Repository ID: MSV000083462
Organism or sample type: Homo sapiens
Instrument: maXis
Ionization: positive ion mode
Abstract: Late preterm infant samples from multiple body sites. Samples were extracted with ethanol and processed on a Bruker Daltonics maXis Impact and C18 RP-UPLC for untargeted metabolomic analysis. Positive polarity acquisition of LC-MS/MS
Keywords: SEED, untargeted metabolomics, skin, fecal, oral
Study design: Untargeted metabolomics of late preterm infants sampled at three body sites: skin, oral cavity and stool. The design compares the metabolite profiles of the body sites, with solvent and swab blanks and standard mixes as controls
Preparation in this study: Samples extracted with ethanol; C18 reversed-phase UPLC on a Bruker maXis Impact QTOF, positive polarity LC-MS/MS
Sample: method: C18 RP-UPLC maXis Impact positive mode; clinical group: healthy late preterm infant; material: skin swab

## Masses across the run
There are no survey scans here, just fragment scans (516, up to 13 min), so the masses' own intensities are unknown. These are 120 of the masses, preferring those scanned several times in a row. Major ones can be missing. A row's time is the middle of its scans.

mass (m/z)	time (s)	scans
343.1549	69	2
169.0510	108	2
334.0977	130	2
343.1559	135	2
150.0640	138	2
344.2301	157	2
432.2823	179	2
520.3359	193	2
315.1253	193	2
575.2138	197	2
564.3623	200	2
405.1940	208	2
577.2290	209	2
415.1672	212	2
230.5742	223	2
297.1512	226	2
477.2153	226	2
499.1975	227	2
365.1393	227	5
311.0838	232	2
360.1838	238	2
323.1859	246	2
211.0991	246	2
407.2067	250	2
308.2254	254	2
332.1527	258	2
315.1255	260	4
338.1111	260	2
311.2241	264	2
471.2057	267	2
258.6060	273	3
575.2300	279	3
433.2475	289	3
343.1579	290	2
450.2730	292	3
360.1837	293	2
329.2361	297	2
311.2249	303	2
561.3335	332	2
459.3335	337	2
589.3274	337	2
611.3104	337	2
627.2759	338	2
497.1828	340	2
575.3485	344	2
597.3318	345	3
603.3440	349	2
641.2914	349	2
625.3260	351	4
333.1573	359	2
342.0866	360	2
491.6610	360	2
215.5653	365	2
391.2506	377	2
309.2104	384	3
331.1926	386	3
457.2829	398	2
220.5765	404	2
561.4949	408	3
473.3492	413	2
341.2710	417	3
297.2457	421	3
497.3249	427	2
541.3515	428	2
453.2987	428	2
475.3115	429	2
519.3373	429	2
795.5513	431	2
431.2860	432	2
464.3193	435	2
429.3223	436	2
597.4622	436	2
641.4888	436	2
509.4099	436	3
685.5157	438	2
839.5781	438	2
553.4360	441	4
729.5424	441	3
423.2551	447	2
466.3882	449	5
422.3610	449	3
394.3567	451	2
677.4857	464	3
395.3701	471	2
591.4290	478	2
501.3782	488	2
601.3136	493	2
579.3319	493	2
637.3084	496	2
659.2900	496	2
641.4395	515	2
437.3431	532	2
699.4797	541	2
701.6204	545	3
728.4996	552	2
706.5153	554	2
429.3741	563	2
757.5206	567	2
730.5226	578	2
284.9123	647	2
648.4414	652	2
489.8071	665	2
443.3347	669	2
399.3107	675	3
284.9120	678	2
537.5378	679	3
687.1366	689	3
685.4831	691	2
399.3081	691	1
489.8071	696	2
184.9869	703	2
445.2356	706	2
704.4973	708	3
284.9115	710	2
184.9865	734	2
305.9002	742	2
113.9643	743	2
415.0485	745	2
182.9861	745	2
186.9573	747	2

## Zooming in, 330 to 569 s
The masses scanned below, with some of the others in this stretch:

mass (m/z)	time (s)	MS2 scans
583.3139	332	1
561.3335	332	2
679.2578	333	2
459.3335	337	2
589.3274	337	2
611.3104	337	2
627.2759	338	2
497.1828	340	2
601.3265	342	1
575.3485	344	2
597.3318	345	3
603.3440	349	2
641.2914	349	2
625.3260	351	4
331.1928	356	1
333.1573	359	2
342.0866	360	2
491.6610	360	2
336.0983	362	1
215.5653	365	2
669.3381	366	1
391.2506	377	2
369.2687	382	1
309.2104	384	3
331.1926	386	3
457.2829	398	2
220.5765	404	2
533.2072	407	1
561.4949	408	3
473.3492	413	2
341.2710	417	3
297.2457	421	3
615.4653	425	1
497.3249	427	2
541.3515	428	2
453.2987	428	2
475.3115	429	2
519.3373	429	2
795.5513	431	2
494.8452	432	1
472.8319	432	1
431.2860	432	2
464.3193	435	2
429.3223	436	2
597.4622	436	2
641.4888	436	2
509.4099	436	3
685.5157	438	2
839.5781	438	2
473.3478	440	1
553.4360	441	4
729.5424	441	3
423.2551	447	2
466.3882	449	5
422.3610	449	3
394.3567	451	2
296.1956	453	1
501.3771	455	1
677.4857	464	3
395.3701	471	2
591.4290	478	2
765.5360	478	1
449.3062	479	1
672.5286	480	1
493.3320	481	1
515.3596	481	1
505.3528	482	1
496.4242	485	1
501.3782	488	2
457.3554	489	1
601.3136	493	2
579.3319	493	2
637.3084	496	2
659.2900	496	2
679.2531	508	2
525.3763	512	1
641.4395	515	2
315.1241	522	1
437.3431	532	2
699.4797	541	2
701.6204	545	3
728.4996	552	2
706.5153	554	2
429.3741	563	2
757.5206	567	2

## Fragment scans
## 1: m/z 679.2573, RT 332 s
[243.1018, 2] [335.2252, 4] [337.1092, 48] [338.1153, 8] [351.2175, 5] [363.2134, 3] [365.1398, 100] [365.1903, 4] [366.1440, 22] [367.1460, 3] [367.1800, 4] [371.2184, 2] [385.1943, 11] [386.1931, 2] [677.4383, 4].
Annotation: Tentative formulas, best first: C40H39O10+, score 0.09. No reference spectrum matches.

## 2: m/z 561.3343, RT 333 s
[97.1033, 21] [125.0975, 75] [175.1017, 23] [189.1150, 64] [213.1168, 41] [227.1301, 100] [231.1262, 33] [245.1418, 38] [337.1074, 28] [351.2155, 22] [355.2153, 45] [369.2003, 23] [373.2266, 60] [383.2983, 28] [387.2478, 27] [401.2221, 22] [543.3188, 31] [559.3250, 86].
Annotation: Best ion formula, uncertain: C28H49O11+. A better scan would help confirm this.

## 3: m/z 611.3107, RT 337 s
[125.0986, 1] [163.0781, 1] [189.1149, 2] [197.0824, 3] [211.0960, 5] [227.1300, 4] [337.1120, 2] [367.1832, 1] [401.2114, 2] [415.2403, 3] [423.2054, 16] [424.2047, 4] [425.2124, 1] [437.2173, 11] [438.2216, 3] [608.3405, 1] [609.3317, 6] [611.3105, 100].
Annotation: Best ion formula, uncertain: C29H48NaO12+.
Fragment ions: m/z 197.0824 C10H13O4+ | m/z 227.1300 C12H19O4+ | m/z 401.2114 C18H34NaO8+ | m/z 423.2054 C22H31O8+ | m/z 611.3105 C29H48NaO12+ precursor

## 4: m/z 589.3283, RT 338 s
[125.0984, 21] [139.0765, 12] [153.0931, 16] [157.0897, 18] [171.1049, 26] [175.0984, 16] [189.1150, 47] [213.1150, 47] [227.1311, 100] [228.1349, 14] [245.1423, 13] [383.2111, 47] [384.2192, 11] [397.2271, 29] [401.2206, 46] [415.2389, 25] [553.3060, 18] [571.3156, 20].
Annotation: Best ion formula, uncertain: C29H49O12+. This ion alone may not settle the call.

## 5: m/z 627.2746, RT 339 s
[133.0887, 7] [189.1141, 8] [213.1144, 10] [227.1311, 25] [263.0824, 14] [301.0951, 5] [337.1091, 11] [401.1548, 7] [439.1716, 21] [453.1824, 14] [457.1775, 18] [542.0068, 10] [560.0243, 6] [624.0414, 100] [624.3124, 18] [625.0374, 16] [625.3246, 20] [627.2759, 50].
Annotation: Best ion formula, uncertain: C29H48KO12+. This ion alone may not settle the call. Much of the strong signal is not assigned to this ion.

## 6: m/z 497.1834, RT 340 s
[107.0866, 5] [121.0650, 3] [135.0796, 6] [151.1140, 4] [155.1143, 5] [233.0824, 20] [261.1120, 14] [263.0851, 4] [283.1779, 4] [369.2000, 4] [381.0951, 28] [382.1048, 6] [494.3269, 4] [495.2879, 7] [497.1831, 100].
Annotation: Ion C25H30NaO9+, likely [M+Na]+ of C25H30O9; structure open. A better scan would help confirm this. Estimated probability 0.81.
Fragment ions: m/z 107.0866 C8H11+ | m/z 121.0650 C8H9O+ | m/z 233.0824 C13H13O4+ | m/z 381.0951 C19H18NaO7+ | m/z 497.1831 C25H30NaO9+ precursor

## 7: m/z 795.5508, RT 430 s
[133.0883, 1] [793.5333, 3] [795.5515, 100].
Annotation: Best ion formula, uncertain: C39H80NaO14+. This ion alone may not settle the call.

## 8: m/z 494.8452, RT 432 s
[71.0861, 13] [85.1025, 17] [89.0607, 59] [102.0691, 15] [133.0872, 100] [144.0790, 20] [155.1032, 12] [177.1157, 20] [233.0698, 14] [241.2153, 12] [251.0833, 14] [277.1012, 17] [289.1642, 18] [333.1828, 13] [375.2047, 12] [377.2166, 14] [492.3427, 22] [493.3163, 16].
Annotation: Fragments with one fitting formula: 89.0607 C4H9O2+, 85.1025 C6H13+, 71.0861 C5H11+. Possible markers: 89.0607 (polyethylene glycol unit). Formula: undetermined. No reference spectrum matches.

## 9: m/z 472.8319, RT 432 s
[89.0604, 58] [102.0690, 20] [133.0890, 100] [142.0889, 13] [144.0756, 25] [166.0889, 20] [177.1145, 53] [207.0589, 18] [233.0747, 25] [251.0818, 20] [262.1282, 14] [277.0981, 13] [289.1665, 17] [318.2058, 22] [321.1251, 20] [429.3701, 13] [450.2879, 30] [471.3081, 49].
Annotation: Fragments with one fitting formula: 89.0604 C4H9O2+. Possible markers: 89.0604 (polyethylene glycol unit). Formula: undetermined. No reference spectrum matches.

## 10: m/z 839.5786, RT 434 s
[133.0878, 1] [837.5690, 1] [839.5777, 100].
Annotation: Best ion formula, uncertain: C41H84NaO15+. A better scan would help confirm this.

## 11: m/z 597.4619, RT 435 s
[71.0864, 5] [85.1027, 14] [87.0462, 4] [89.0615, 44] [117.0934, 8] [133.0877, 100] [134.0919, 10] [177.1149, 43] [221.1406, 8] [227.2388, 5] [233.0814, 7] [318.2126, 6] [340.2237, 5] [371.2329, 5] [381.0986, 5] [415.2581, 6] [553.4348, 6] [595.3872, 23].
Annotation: Ion C31H65O10+, likely [M+H]+ of C31H64O10; structure open. A better scan would help confirm this. Estimated probability 0.70.
Chance of each structure for C31H64O10 [M+H]+: CCCCCCCCCCCCCOCCOCCOCCOCCOCCOCCOCCOCCOCCO 0.16 | CC(C)CCCCCCCCCCOCCOCCOCCOCCOCCOCCOCCOCCOCCO 0.03 | none of these 0.81
Fragment ions: m/z 71.0864 C5H11+ | m/z 85.1027 C6H13+ | m/z 89.0615 C4H9O2+ | m/z 133.0877 C6H13O3+ | m/z 221.1406 C10H21O5+ | m/z 227.2388 C15H31O+ | m/z 415.2581 C18H39O10+ | m/z 553.4348 C29H61O9+ loss of C2H4O

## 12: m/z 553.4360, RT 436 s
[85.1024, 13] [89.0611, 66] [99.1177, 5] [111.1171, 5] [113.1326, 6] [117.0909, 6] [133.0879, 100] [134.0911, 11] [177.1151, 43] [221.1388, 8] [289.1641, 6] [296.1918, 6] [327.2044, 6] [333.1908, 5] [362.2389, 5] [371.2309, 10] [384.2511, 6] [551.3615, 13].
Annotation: Ion C29H61O9+, likely [M+H]+ of C29H60O9; structure open. A better scan would help confirm this. Estimated probability 0.87.
Chance of each structure for C29H60O9 [M+H]+: CCCCCCCCCCCCCOCCOCCOCCOCCOCCOCCOCCOCCO 0.19 | none of these 0.81
Fragment ions: m/z 85.1024 C6H13+ | m/z 89.0611 C4H9O2+ | m/z 99.1177 C7H15+ | m/z 111.1171 C8H15+ | m/z 113.1326 C8H17+ | m/z 117.0909 C6H13O2+ | m/z 133.0879 C6H13O3+ | m/z 221.1388 C10H21O5+ | m/z 289.1641 C14H25O6+ | m/z 327.2044 C14H31O8+ | m/z 371.2309 C16H35O9+

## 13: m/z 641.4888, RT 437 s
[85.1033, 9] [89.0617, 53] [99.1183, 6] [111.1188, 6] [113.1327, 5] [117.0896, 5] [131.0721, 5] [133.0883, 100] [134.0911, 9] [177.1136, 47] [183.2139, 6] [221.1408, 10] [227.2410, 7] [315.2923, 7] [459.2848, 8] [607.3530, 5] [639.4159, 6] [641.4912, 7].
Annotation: Ion C33H69O11+, likely [M+H]+ of C33H68O11; structure open. A better scan would help confirm this. Estimated probability 0.87.
Chance of each structure for C33H68O11 [M+H]+: C13-Alcohol-10-ethoxylate, CCCCCCCCCCCCCOCCOCCOCCOCCOCCOCCOCCOCCOCCOCCO 0.27 | none of these 0.73
Fragment ions: m/z 89.0617 C4H9O2+ | m/z 99.1183 C7H15+ | m/z 111.1188 C8H15+ | m/z 113.1327 C8H17+ | m/z 117.0896 C6H13O2+ | m/z 131.0721 C6H11O3+ | m/z 177.1136 C8H17O4+ | m/z 221.1408 C10H21O5+ | m/z 315.2923 C19H39O3+ | m/z 459.2848 C20H43O11+ | m/z 641.4912 C33H69O11+ precursor

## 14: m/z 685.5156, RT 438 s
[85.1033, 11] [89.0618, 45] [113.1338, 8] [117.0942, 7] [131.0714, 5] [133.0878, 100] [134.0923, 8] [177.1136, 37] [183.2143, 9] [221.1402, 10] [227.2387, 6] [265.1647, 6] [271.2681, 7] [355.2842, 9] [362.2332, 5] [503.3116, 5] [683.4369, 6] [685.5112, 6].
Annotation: [M+H]+ of C35H72O12; a weak lead is CCCCCCCCCCCCCOCCOCCOCCOCCOCCOCCOCCOCCOCCOCCOCCO or something close to it. Estimated probability 0.50.
Chance of each structure for C35H72O12 [M+H]+: CCCCCCCCCCCCCOCCOCCOCCOCCOCCOCCOCCOCCOCCOCCOCCO 0.42 | CC(C)CCCCCCCCCCOCCOCCOCCOCCOCCOCCOCCOCCOCCOCCOCCO 0.05 | none of these 0.53
Fragment ions: m/z 89.0618 C4H9O2+ | m/z 113.1338 C8H17+ | m/z 131.0714 C6H11O3+ | m/z 133.0878 C6H13O3+ | m/z 177.1136 C8H17O4+ | m/z 221.1402 C10H21O5+ | m/z 227.2387 C15H31O+ | m/z 265.1647 C12H25O6+ | m/z 355.2842 C21H39O4+ | m/z 503.3116 C22H47O12+ | m/z 685.5112 C35H73O12+ precursor

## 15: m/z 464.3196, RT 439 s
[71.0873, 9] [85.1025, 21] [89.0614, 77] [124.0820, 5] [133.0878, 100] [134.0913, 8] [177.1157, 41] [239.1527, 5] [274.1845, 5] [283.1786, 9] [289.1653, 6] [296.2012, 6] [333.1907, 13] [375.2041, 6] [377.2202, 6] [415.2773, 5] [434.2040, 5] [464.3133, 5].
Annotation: Fragments with one fitting formula: 89.0614 C4H9O2+, 85.1025 C6H13+, 71.0873 C5H11+. Possible markers: 89.0614 (polyethylene glycol unit). Formula: undetermined. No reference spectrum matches.

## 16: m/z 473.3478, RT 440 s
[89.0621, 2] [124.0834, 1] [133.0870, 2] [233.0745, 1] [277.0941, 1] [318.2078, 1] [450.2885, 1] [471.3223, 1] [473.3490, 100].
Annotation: Best ion formula, uncertain: C26H49O7+. A better scan would help confirm this.

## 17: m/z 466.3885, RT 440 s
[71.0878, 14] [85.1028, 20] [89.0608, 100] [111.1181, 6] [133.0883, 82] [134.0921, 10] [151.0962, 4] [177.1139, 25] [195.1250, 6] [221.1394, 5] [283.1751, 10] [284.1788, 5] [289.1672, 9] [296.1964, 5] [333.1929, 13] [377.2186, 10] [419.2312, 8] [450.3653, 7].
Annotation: Fragments with one fitting formula: 111.1181 C8H15+, 89.0608 C4H9O2+, 85.1028 C6H13+. Possible markers: 89.0608 (polyethylene glycol unit). Formula: undetermined. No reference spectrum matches.

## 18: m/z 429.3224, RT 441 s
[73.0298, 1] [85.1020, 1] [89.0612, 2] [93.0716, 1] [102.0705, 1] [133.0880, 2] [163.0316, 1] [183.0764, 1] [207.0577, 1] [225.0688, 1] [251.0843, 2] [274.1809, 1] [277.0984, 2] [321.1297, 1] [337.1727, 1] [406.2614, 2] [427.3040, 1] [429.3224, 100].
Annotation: Fragments with one fitting formula: 93.0716 C7H9+, 89.0612 C4H9O2+, 85.1020 C6H13+, 73.0298 C3H5O2+. Possible markers: 89.0612 (polyethylene glycol unit). Formula: undetermined. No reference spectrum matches.

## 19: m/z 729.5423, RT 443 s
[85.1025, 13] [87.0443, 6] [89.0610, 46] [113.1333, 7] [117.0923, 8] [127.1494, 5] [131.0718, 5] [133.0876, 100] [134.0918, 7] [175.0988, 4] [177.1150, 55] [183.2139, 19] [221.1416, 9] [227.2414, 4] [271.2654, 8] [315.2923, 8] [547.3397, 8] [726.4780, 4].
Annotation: Best ion formula, uncertain: C37H77O13+. This ion alone may not settle the call. Estimated probability 0.83.
Fragment ions: m/z 85.1025 C6H13+ | m/z 87.0443 C4H7O2+ | m/z 89.0610 C4H9O2+ | m/z 113.1333 C8H17+ | m/z 117.0923 C6H13O2+ | m/z 127.1494 C9H19+ | m/z 131.0718 C6H11O3+ | m/z 133.0876 C6H13O3+ | m/z 271.2654 C17H35O2+ | m/z 315.2923 C19H39O3+ | m/z 547.3397 C24H51O13+

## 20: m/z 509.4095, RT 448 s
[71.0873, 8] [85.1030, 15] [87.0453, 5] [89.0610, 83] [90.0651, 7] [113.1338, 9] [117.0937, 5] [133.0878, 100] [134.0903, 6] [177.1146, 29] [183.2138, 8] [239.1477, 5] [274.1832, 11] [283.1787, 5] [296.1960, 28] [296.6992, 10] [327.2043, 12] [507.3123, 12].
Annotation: Ion C27H57O8+, likely [M+H]+ of C27H56O8; structure open. A better scan would help confirm this. Estimated probability 0.86.
Chance of each structure for C27H56O8 [M+H]+: CCCCCCCCCCCCCOCCOCCOCCOCCOCCOCCOCCO 0.10 | CC(C)CCCCCCCCCCOCCOCCOCCOCCOCCOCCOCCO 0.08 | none of these 0.82
Fragment ions: m/z 71.0873 C5H11+ | m/z 85.1030 C6H13+ | m/z 87.0453 C4H7O2+ | m/z 113.1338 C8H17+ | m/z 239.1477 C10H23O6+ | m/z 283.1787 C12H27O7+ | m/z 327.2043 C14H31O8+

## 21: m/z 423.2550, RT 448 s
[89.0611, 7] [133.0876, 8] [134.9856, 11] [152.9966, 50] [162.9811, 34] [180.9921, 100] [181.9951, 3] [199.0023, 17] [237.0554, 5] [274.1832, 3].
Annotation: [M+H]+ of C20H39O7P; best candidate, uncertain: dibutyl 2-dibutoxyphosphorylbutanedioate, CCCCOC(=O)CC(C(=O)OCCCC)P(=O)(OCCCC)OCCCC. A better scan would help confirm this. Estimated probability 0.54.
Chance of each structure for C20H39O7P [M+H]+: dibutyl 2-dibutoxyphosphorylbutanedioate, CCCCOC(=O)CC(C(=O)OCCCC)P(=O)(OCCCC)OCCCC 0.54 | none of these 0.46
Fragment ions: m/z 89.0611 C4H9O2+ | m/z 133.0876 C6H13O3+ | m/z 134.9856 C3H4O4P+ | m/z 152.9966 C3H6O5P+ | m/z 162.9811 C4H4O5P+ | m/z 180.9921 C4H6O6P+ | m/z 237.0554 C8H14O6P+

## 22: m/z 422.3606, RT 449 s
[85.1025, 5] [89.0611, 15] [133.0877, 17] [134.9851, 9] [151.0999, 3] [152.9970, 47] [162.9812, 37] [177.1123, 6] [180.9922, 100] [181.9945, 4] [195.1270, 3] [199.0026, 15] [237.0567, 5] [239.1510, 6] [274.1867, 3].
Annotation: Fragments with one fitting formula: 89.0611 C4H9O2+, 85.1025 C6H13+. Formula: undetermined. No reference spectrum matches.

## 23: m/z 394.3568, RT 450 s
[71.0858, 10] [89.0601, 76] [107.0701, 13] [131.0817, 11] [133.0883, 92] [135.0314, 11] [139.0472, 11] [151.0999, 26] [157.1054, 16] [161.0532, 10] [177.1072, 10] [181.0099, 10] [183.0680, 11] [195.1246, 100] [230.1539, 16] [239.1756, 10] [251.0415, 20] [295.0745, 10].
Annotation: [M+NH4]+ of C21H44O5; a weak lead is 2-[2-[2-(2-tridecoxyethoxy)ethoxy]ethoxy]ethanol, CCCCCCCCCCCCCOCCOCCOCCOCCO or something close to it.

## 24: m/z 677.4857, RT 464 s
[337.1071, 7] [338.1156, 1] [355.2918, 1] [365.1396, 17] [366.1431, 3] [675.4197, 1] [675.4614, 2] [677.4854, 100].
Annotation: Best ion formula, uncertain: C34H70NaO11+. This ion alone may not settle the call.

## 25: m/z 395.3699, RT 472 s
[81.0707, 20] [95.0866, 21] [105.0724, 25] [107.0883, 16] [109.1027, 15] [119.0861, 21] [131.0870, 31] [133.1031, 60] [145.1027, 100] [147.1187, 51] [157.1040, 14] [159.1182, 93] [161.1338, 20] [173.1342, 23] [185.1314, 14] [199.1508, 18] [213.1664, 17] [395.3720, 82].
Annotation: Ion C29H47+, likely [M+H-2H2O]+ of C29H50O2; structure open. Estimated probability 0.90.
Fragment ions: m/z 81.0707 C6H9+ | m/z 95.0866 C7H11+ | m/z 109.1027 C8H13+ | m/z 119.0861 C9H11+ | m/z 131.0870 C10H11+ | m/z 133.1031 C10H13+ | m/z 145.1027 C11H13+ | m/z 147.1187 C11H15+ | m/z 159.1182 C12H15+ | m/z 161.1338 C12H17+ | m/z 173.1342 C13H17+ | m/z 185.1314 C14H17+ | m/z 199.1508 C15H19+ | m/z 213.1664 C16H21+ | m/z 395.3720 C29H47+ precursor

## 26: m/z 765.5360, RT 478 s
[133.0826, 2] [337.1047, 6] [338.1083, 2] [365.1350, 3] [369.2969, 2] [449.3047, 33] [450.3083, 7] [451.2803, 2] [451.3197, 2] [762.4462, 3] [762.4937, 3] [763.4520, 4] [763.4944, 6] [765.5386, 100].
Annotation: Best ion formula, uncertain: C42H79NaO8P+. This ion alone may not settle the call. Estimated probability 0.71.
Fragment ions: m/z 451.3197 C23H48O6P+ | m/z 765.5386 C42H79NaO8P+ precursor

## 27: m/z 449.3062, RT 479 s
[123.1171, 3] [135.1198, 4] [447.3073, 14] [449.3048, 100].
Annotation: Best ion formula, uncertain: C28H42NaO3+. This ion alone may not settle the call.

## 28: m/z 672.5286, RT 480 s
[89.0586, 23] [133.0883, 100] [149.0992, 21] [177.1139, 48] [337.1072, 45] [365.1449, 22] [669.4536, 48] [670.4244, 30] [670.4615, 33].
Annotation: Best ion formula, uncertain: C34H74NO11+. A better scan would help confirm this.

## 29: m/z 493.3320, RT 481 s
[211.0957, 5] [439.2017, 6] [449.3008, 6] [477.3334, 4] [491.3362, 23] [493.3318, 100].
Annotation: Best ion formula, uncertain: C30H46NaO4+. This ion alone may not settle the call.

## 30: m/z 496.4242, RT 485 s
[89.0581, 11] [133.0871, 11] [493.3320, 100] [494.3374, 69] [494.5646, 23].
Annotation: Best ion formula, uncertain: C26H58NO7+. A better scan would help confirm this. Much of the strong signal is not assigned to this ion.

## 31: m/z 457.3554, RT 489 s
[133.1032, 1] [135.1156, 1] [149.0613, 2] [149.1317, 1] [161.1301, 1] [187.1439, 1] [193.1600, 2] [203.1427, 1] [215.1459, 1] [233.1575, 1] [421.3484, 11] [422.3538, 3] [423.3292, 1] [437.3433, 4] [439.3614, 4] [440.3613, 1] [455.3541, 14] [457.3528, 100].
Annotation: Best ion formula, uncertain: C30H47O3+. The selected precursor is its M+2 isotope peak. Estimated probability 0.60.

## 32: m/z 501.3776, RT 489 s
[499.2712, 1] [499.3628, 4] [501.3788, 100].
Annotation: Best ion formula, uncertain: C26H54NaO7+. This ion alone may not settle the call.

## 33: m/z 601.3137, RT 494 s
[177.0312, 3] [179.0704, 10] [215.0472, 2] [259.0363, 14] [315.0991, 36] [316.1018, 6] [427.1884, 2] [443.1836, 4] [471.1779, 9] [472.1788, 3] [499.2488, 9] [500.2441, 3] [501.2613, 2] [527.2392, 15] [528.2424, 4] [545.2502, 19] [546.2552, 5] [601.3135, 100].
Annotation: Ion C28H51NaO10P+, likely [M+Na]+ of C28H51O10P; structure open. A better scan would help confirm this. Estimated probability 0.79.
Fragment ions: m/z 179.0704 C10H11O3+ | m/z 427.1884 C19H33NaO7P+ | m/z 443.1836 C19H33NaO8P+ | m/z 471.1779 C20H33NaO9P+ | m/z 527.2392 C24H41NaO9P+ loss of C4H10O | m/z 545.2502 C24H43NaO10P+ loss of C4H8 | m/z 601.3135 C28H51NaO10P+ precursor

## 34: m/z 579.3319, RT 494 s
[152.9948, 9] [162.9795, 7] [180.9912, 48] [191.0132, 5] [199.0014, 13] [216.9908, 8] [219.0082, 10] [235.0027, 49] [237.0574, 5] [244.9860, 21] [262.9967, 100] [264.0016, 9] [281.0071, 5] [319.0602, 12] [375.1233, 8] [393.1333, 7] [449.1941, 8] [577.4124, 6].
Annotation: Appears at about the same time as scan 33, and the two masses fit one molecule, C28H51O10P, as [M+Na]+ there and [M+H]+ here. The ion is then C28H52O10P+.
Chance of each structure for C28H51O10P [M+H]+: CCCCOC(=O)CC(C(=O)OCCCC)P(=O)(OCCCC)C(CC(=O)OCCCC)C(=O)OCCCC (in silico) 0.13 | none of these 0.87
Fragment ions: m/z 152.9948 C3H6O5P+ | m/z 162.9795 C4H4O5P+ | m/z 180.9912 C4H6O6P+ | m/z 216.9908 C7H6O6P+ | m/z 237.0574 C15H9O3+ | m/z 244.9860 C8H6O7P+ | m/z 393.1333 C16H26O9P+ | m/z 449.1941 C20H34O9P+

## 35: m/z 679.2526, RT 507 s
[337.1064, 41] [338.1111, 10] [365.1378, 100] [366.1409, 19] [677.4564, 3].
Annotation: Tentative formulas, best first: C40H39O10+, score 0.14. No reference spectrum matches.

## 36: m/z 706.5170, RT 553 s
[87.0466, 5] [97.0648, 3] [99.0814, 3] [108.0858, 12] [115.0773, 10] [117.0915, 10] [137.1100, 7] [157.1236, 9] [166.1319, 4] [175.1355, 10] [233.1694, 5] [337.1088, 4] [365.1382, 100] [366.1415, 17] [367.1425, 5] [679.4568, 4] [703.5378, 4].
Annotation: Best ion formula, uncertain: C41H73NO6P+. This ion alone may not settle the call.

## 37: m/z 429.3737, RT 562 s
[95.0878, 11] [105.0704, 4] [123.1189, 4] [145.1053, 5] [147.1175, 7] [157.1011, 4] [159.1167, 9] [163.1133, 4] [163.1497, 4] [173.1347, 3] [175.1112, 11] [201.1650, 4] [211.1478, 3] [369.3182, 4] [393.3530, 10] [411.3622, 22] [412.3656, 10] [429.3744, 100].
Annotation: [M+H]+ of C29H48O2; a weak lead is CCC(CCC(C)C1CCC2C3C(=O)C=C4CC(O)CCC4(C)C3CCC12C)C(C)C or something close to it. Estimated probability 0.50. Likely class: Steroids and steroid derivatives.
Chance of each structure for C29H48O2 [M+H]+: CCC(CCC(C)C1CCC2C3C(=O)C=C4CC(O)CCC4(C)C3CCC12C)C(C)C 0.24 | 6alpha-hydroxystigmast-4-en-3-one, CCC(CCC(C)C1CCC2C3CC(O)C4=CC(=O)CCC4(C)C3CCC12C)C(C)C 0.10 | CCC(CCC(C)C1CCC2C3C(C=O)=C4CC(O)CCC4(C)C3CCC12C)C(C)C 0.05 | none of these 0.61
Fragment ions: m/z 105.0704 C8H9+ | m/z 123.1189 C9H15+ | m/z 147.1175 C11H15+ | m/z 157.1011 C12H13+ | m/z 159.1167 C12H15+ | m/z 163.1133 C11H15O+ | m/z 163.1497 C12H19+ | m/z 173.1347 C13H17+ | m/z 175.1112 C12H15O+ | m/z 201.1650 C15H21+ | m/z 211.1478 C16H19+ | m/z 369.3182 C26H41O+ loss of C3H8O | m/z 393.3530 C29H45+ loss of 2 H2O | m/z 411.3622 C29H47O+ loss of H2O | m/z 429.3744 C29H49O2+ precursor

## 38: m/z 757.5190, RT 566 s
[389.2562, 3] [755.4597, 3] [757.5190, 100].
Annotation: Best ion formula, uncertain: C42H75N2NaO6P+. This ion alone may not settle the call.

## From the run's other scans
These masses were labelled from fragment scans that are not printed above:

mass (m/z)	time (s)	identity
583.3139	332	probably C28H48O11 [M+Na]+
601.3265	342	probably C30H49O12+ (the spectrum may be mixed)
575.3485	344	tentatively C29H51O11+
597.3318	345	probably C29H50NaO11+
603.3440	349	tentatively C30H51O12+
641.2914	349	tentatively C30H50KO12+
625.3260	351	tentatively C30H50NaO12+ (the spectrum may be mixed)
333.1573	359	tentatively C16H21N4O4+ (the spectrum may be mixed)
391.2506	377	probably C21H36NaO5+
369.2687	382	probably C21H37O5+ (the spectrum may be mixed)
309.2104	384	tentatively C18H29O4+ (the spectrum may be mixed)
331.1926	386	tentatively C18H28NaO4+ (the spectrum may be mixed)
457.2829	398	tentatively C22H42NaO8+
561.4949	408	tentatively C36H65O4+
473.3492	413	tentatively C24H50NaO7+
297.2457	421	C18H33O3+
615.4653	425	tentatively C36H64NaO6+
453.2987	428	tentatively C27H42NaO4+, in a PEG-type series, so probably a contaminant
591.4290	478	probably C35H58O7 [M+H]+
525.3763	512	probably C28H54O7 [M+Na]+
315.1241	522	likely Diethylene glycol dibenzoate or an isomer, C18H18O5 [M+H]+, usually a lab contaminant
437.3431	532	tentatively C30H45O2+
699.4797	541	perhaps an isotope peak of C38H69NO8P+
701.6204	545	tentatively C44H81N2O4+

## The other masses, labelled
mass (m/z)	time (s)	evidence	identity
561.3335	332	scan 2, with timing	probably [M+H]+ of the molecule that gives 583.3139 (C28H48O11)
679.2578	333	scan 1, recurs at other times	unknown (perhaps background, or a peak's tail)
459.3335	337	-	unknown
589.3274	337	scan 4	tentatively C29H49O12+
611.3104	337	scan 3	tentatively C29H48NaO12+
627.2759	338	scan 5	tentatively C29H48KO12+ (the spectrum may be mixed)
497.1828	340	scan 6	probably C25H30O9 [M+Na]+
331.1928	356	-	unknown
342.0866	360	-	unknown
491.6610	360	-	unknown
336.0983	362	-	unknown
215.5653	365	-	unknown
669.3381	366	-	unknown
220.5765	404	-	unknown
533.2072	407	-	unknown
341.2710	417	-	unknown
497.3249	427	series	likely an ethoxylated polymer, in a series with steps of C2H4O
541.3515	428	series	likely an ethoxylated polymer, in a series with steps of C2H4O
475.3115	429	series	likely an ethoxylated polymer, in a series with steps of C2H4O
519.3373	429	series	likely an ethoxylated polymer, in a series with steps of C2H4O
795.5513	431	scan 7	tentatively C39H80NaO14+
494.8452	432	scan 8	unknown
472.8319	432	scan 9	unknown
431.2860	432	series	likely an ethoxylated polymer, in a series with steps of C2H4O
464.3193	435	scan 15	unknown
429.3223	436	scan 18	unknown
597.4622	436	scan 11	probably C31H64O10 [M+H]+, in a PEG-type series, so probably a contaminant
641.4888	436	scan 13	probably C33H68O11 [M+H]+, in a PEG-type series, so probably a contaminant
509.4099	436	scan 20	probably C27H56O8 [M+H]+, in a PEG-type series, so probably a contaminant
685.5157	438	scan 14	tentatively CCCCCCCCCCCCCOCCOCCOCCOCCOCCOCCOCCOCCOCCOCCOCCO or an isomer, C35H72O12 [M+H]+, usually a lab contaminant
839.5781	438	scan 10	tentatively C41H84NaO15+
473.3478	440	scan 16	tentatively C26H49O7+
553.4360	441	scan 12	probably C29H60O9 [M+H]+, in a PEG-type series, so probably a contaminant
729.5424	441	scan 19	tentatively C37H77O13+, in a PEG-type series, so probably a contaminant
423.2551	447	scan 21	tentatively dibutyl 2-dibutoxyphosphorylbutanedioate, C20H39O7P [M+H]+, usually a lab contaminant
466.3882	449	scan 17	unknown
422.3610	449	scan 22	unknown
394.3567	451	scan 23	tentatively 2-[2-[2-(2-tridecoxyethoxy)ethoxy]ethoxy]ethanol or an isomer, C21H44O5 [M+NH4]+, usually a lab contaminant
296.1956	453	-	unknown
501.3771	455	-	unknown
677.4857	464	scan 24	tentatively C34H70NaO11+
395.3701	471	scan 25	probably C29H50O2 [M+H-2H2O]+
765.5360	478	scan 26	tentatively C42H79NaO8P+
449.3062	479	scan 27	tentatively C28H42NaO3+
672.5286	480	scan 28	tentatively C34H74NO11+
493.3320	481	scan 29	tentatively C30H46NaO4+
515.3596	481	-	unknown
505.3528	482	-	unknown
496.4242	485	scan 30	tentatively C26H58NO7+ (the spectrum may be mixed)
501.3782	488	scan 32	tentatively C26H54NaO7+
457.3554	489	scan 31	perhaps an isotope peak of C30H47O3+
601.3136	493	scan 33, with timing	probably [M+Na]+ of the molecule that gives 579.3319 (C28H51O10P)
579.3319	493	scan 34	probably C28H51O10P [M+H]+
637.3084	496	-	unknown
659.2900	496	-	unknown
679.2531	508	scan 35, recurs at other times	unknown (perhaps background, or a peak's tail)
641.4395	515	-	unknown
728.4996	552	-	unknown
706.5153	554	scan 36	tentatively C41H73NO6P+
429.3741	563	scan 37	tentatively CCC(CCC(C)C1CCC2C3C(=O)C=C4CC(O)CCC4(C)C3CCC12C)C(C)C or an isomer, C29H48O2 [M+H]+
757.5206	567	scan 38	tentatively C42H75N2NaO6P+

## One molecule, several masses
- At 332 s, 2 masses probably come from one molecule, C28H48O11: 583.3139 [M+Na]+ and 561.3335 [M+H]+.
- At 493 s, 2 masses probably come from one molecule, C28H51O10P: 579.3319 [M+H]+ and 601.3136 [M+Na]+.